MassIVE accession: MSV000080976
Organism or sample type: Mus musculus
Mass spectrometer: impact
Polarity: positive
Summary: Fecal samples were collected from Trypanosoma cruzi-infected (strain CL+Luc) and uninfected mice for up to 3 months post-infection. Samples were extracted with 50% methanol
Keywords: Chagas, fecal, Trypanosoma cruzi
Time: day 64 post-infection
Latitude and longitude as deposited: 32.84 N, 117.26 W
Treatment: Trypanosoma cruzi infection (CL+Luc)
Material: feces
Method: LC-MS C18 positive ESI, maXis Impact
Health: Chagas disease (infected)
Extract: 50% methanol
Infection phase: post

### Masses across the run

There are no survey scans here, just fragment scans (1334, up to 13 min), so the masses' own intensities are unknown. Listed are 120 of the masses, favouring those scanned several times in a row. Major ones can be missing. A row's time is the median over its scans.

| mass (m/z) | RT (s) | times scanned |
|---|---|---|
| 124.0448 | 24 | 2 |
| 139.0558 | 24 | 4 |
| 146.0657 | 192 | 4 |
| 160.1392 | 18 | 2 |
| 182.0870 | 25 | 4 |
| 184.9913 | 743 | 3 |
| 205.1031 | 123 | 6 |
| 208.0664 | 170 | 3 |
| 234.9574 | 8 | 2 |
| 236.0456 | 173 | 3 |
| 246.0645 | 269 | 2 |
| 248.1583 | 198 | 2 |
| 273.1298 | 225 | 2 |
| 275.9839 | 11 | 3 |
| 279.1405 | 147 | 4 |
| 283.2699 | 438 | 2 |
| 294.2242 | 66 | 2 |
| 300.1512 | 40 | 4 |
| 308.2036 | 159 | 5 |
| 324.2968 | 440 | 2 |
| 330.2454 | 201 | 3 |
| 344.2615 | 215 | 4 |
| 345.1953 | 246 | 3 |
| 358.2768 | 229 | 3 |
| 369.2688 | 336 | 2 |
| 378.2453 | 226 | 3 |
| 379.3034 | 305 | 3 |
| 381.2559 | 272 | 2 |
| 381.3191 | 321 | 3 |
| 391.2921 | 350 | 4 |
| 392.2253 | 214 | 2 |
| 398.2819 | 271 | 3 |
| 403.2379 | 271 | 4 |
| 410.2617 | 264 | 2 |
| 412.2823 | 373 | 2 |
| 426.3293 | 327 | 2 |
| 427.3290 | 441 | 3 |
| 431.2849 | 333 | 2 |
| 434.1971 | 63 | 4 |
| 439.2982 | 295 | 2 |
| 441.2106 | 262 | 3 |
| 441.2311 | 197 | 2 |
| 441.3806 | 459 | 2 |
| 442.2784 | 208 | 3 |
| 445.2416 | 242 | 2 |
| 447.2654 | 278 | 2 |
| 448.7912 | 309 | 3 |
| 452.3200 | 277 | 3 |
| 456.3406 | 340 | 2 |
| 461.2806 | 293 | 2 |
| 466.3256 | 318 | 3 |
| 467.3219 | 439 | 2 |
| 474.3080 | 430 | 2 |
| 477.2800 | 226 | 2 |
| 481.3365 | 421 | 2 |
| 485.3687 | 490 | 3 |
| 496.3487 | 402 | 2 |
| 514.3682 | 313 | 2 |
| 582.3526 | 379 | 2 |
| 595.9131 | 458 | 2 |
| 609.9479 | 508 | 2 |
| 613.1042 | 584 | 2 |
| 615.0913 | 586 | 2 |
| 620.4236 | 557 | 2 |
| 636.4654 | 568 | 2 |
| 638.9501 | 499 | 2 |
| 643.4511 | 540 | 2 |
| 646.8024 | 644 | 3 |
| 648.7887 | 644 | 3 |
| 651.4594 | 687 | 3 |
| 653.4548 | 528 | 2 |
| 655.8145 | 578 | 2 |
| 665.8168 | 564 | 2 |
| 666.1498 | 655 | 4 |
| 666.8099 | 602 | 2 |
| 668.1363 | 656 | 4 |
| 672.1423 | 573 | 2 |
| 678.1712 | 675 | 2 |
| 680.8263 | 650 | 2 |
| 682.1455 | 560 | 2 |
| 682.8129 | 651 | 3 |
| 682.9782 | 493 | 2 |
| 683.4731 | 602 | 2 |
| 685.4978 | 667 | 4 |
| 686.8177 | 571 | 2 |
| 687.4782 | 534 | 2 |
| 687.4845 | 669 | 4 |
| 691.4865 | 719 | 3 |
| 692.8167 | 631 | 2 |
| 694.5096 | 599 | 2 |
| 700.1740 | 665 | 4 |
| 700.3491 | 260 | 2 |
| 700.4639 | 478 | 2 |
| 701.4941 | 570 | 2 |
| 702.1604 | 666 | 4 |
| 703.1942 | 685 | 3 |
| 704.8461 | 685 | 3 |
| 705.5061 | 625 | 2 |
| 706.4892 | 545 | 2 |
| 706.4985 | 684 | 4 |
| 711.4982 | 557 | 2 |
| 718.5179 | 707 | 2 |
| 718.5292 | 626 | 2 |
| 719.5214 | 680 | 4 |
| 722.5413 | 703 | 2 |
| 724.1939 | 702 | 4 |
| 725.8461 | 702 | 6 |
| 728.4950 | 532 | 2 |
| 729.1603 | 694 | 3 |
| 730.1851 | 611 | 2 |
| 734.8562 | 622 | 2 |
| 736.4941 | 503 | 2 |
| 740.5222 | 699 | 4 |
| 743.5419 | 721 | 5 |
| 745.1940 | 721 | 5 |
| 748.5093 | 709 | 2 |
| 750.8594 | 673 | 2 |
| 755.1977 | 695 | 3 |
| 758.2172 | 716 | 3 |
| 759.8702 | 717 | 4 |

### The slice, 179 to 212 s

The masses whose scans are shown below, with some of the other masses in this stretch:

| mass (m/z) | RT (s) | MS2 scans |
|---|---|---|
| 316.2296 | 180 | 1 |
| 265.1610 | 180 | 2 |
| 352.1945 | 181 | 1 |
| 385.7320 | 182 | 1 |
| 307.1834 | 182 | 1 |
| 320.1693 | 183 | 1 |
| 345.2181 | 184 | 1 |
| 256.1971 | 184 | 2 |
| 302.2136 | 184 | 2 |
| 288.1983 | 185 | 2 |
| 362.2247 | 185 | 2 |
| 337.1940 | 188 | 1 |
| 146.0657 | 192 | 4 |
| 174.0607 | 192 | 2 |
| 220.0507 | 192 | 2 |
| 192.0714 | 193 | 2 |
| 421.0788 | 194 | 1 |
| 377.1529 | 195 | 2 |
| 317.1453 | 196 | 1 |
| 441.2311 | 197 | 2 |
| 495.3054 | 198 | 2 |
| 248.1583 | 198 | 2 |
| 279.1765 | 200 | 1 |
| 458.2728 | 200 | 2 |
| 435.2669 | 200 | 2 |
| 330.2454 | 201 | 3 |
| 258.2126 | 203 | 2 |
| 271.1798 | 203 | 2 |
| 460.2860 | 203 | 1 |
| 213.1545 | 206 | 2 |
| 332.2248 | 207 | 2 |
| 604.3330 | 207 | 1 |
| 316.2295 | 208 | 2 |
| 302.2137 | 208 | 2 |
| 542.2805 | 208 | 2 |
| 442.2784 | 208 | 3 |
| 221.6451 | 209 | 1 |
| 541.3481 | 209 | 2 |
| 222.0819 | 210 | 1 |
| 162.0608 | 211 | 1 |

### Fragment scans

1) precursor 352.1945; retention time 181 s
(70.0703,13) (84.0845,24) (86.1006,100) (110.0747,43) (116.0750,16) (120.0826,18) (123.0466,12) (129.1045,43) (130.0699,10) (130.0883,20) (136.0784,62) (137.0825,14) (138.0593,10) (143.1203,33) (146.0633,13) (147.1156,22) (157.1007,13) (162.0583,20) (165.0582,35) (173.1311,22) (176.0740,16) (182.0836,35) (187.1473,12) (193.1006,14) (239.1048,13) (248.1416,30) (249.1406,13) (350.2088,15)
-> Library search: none. No formula scored well. Low-mass fragments fit 130.0883 C6H12NO2+, 129.1045 C6H13N2O+, 120.0826 C8H10N+.

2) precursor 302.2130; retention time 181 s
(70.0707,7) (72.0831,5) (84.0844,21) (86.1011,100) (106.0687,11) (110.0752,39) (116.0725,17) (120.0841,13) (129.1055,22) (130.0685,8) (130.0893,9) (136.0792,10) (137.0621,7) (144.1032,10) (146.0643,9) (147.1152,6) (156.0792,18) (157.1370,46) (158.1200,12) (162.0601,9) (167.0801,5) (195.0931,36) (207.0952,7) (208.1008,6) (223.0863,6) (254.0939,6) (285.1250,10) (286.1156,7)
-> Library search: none. No formula scored well. Low-mass fragments fit 158.1200 C8H16NO2+, 116.0725 C5H10NO2+.

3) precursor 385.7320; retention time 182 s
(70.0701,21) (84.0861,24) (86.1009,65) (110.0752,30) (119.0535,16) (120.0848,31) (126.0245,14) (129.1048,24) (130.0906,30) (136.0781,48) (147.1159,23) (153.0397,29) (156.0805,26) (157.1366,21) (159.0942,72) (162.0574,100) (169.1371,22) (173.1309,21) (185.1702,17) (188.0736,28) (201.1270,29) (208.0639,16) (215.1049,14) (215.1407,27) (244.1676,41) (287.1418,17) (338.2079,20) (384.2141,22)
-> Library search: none. No formula scored well.

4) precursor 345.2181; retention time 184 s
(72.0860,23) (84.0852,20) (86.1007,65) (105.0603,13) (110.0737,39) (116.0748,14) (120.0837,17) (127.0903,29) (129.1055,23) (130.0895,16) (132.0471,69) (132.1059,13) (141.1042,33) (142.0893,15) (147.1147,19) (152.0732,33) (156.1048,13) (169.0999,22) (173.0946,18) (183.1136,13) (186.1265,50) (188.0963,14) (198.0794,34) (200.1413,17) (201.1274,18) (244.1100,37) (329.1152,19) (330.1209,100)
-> Ion formula probably C15H29N4O5+. A better scan would help confirm this. Much of the strong signal is not assigned to this ion.

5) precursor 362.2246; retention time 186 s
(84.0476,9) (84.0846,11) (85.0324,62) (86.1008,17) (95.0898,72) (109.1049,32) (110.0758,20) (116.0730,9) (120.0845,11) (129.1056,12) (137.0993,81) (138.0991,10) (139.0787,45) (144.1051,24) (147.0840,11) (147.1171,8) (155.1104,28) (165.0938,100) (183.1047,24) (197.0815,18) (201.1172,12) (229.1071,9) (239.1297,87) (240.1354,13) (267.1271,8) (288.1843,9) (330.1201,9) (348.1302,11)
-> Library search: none. No formula scored well.

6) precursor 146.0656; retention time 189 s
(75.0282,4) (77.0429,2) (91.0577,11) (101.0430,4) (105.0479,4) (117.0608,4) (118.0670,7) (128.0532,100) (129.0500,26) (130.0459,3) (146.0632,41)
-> Likely formula C6H11NOS ([M+H]+, ion C6H12NOS+).
Assigned peaks:
- 75.0282 = C3H7S+ loss of C3H5NO
- 91.0577 = C4H11S+ loss of C2HNO
- 101.0430 = C5H9S+ loss of CH3NO
- 128.0532 = C6H10NS+ loss of H2O
- 146.0632 = C6H12NOS+ precursor

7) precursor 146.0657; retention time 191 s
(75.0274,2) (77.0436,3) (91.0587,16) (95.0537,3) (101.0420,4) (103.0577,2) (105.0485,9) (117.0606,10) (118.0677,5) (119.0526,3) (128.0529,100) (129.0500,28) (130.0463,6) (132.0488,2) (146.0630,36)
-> Likely formula C6H11NOS ([M+H]+, ion C6H12NOS+).
Assigned peaks:
- 91.0587 = C4H11S+ loss of C2HNO
- 101.0420 = C5H9S+ loss of CH3NO
- 118.0677 = C5H12NS+ loss of CO
- 128.0529 = C6H10NS+ loss of H2O
- 146.0630 = C6H12NOS+ precursor

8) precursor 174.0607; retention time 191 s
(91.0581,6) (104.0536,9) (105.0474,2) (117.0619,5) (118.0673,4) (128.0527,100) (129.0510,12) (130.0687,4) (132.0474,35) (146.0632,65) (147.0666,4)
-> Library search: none. Tentative formulas, best first: C7H12NO2S+, score 0.67. Top candidate: [M+H]+ of C7H11NO2S. Assuming C7H12NO2S+: fragments: 146.0632 C6H12NOS+, 132.0474 C5H10NOS+, 128.0527 C6H10NS+, 104.0536 C4H10NS+, 91.0581 C4H11S+.

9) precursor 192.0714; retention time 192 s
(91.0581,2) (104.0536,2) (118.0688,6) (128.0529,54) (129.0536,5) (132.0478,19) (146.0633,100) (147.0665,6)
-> Ion formula probably C7H14NO3S+. A better scan would help confirm this.
Assigned peaks:
- 118.0688 = C5H12NS+ loss of C2H2O3
- 128.0529 = C6H10NS+ loss of CH2O2 + H2O
- 132.0478 = C5H10NOS+ loss of C2H4O2
- 146.0633 = C6H12NOS+ loss of CH2O2
Ranked candidates for C7H13NO3S [M+H]+:
- N-acetyl-dl-methionine, CSCCC(NC(C)=O)C(=O)O 0.33
- CC(=O)CNC(CCS)C(=O)O 0.03
- none of these 0.64

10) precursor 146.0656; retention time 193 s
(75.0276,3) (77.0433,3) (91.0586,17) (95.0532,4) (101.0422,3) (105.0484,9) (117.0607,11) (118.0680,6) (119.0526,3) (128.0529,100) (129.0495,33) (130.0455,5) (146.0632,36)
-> Likely formula C6H11NOS ([M+H]+, ion C6H12NOS+).
Assigned peaks:
- 91.0586 = C4H11S+ loss of C2HNO
- 118.0680 = C5H12NS+ loss of CO
- 128.0529 = C6H10NS+ loss of H2O
- 146.0632 = C6H12NOS+ precursor

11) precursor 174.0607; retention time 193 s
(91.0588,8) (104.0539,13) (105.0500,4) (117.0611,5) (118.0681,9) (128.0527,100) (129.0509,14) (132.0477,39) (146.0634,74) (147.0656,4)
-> Ion formula probably C7H12NO2S+.
Assigned peaks:
- 91.0588 = C4H11S+ loss of C3HNO2
- 104.0539 = C4H10NS+ loss of C3H2O2
- 118.0681 = C5H12NS+ loss of C2O2
- 128.0527 = C6H10NS+ loss of CH2O2
- 132.0477 = C5H10NOS+ loss of C2H2O
- 146.0634 = C6H12NOS+ loss of CO
Ranked candidates for C7H13NO3S [M+H-H2O]+:
- N-acetyl-dl-methionine, CSCCC(NC(C)=O)C(=O)O 0.21
- none of these 0.79

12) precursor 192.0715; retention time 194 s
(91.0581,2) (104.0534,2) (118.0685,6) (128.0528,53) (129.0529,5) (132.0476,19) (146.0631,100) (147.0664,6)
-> Likely formula C7H13NO3S ([M+H]+, ion C7H14NO3S+). A better scan would help confirm this.
Assigned peaks:
- 118.0685 = C5H12NS+ loss of C2H2O3
- 128.0528 = C6H10NS+ loss of CH2O2 + H2O
- 132.0476 = C5H10NOS+ loss of C2H4O2
- 146.0631 = C6H12NOS+ loss of CH2O2
Ranked candidates for C7H13NO3S [M+H]+:
- N-acetyl-dl-methionine, CSCCC(NC(C)=O)C(=O)O 0.37
- CC(=O)CNC(CCS)C(=O)O 0.03
- none of these 0.60

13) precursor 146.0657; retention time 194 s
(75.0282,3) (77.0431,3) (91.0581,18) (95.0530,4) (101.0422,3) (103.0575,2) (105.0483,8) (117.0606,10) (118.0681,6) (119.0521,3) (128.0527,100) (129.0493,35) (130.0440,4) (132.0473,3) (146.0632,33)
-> Likely formula C6H11NOS ([M+H]+, ion C6H12NOS+).
Assigned peaks:
- 91.0581 = C4H11S+ loss of C2HNO
- 118.0681 = C5H12NS+ loss of CO
- 128.0527 = C6H10NS+ loss of H2O
- 146.0632 = C6H12NOS+ precursor

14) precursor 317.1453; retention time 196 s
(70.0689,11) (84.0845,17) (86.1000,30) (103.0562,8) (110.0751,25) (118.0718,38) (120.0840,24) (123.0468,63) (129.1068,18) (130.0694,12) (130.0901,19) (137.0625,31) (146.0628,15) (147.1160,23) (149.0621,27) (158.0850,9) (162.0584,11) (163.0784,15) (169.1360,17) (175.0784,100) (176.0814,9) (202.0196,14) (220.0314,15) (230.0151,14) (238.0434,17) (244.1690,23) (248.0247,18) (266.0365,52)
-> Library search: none. No formula scored well.

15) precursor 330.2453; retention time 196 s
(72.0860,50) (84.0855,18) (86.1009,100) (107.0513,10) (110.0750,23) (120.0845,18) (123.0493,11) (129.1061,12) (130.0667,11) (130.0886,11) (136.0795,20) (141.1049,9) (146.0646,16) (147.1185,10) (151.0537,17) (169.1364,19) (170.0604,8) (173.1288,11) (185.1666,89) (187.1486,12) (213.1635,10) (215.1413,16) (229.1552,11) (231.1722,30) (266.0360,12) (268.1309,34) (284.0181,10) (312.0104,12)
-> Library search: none. No formula scored well. Low-mass fragments fit 147.1185 C11H15+, 130.0667 C9H8N+.

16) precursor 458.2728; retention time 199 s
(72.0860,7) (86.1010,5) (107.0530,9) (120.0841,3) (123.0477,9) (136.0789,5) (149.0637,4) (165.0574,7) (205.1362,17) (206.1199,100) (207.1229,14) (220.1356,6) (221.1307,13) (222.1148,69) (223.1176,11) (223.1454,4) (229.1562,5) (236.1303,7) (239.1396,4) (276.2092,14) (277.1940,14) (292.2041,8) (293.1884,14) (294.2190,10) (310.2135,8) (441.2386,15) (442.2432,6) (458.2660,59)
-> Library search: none. Tentative formulas, best first: C22H40N3O5S+, score 0.13.

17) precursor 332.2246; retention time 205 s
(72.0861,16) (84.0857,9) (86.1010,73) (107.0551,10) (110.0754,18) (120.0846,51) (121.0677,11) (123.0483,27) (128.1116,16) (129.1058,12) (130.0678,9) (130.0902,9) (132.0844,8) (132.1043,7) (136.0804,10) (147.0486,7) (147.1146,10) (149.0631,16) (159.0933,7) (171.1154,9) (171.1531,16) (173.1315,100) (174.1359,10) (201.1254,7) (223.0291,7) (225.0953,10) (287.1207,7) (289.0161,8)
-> Ion formula probably C20H30NO3+. The call may need more than this one scan. Much of the strong signal is not assigned to this ion.

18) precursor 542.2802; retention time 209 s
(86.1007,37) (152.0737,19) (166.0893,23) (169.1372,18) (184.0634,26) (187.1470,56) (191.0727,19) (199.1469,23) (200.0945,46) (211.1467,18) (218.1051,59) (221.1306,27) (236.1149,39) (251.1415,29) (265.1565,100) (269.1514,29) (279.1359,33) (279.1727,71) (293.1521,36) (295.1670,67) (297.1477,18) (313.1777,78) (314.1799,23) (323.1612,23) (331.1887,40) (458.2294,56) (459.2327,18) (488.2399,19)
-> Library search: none. Tentative formulas, best first: C31H41KN3O3+, score 0.59. Top candidate: [M+K]+ of C31H41N3O3. Assuming C31H41KN3O3+: assigned ions: 295.1670 C15H28KO3+, 293.1521 C15H26KO3+, 218.1051 C10H17KN3+, 199.1469 C10H19N2O2+, 191.0727 C11H11O3+, 187.1470 C9H19N2O2+.

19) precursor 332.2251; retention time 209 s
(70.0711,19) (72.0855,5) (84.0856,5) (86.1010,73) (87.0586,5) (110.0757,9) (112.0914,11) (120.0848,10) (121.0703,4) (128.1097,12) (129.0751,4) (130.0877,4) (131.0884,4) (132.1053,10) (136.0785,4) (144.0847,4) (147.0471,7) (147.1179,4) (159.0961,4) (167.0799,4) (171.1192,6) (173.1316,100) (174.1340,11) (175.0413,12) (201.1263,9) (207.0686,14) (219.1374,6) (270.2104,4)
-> Ion formula probably C20H30NO3+. The call may need more than this one scan. Much of the strong signal is not assigned to this ion.

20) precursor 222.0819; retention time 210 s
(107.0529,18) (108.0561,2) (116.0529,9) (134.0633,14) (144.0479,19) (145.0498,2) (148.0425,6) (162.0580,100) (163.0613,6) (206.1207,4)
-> Likely formula C8H15NO4S ([M+H]+, ion C8H16NO4S+).
Assigned peaks:
- 107.0529 = C4H11OS+
- 116.0529 = C5H10NS+
- 134.0633 = C5H12NOS+ loss of C3H4O3
- 144.0479 = C6H10NOS+ loss of C2H6O3
- 148.0425 = C5H10NO2S+ loss of C3H6O2
- 162.0580 = C6H12NO2S+ loss of C2H4O2

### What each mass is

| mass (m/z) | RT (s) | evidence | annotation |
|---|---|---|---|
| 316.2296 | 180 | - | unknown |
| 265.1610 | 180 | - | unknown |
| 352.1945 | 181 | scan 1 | unknown |
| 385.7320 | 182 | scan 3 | unknown |
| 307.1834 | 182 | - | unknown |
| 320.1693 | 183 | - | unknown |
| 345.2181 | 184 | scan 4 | tentatively C15H29N4O5+ (the spectrum may be mixed) |
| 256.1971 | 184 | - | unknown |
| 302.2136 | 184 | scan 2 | unknown |
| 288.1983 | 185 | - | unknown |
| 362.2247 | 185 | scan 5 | unknown |
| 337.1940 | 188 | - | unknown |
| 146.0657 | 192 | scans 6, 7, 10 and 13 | probably C6H11NOS [M+H]+ |
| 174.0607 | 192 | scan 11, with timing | probably [M+H-H2O]+ of the molecule that gives 192.0714 (C7H13NO3S) |
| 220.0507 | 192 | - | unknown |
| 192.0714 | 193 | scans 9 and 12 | probably C7H13NO3S [M+H]+ |
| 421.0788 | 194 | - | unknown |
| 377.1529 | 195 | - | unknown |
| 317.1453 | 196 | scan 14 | unknown |
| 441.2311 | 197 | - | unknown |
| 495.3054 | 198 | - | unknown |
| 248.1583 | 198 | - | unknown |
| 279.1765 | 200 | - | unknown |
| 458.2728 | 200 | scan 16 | unknown |
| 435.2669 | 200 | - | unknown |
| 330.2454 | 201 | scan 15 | unknown |
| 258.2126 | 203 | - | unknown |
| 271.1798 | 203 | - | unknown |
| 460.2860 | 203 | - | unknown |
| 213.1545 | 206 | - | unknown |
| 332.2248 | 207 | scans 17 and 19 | tentatively C20H30NO3+ (the spectrum may be mixed) |
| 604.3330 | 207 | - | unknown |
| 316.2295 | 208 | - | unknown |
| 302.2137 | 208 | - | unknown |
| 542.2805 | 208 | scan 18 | unknown |
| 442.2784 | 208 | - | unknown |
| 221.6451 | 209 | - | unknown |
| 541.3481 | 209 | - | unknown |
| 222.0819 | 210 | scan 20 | probably C8H15NO4S [M+H]+ |
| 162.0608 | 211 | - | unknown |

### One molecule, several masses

- At 193 s, 2 masses probably come from one molecule, C7H13NO3S: 192.0714 [M+H]+ and 174.0607 [M+H-H2O]+.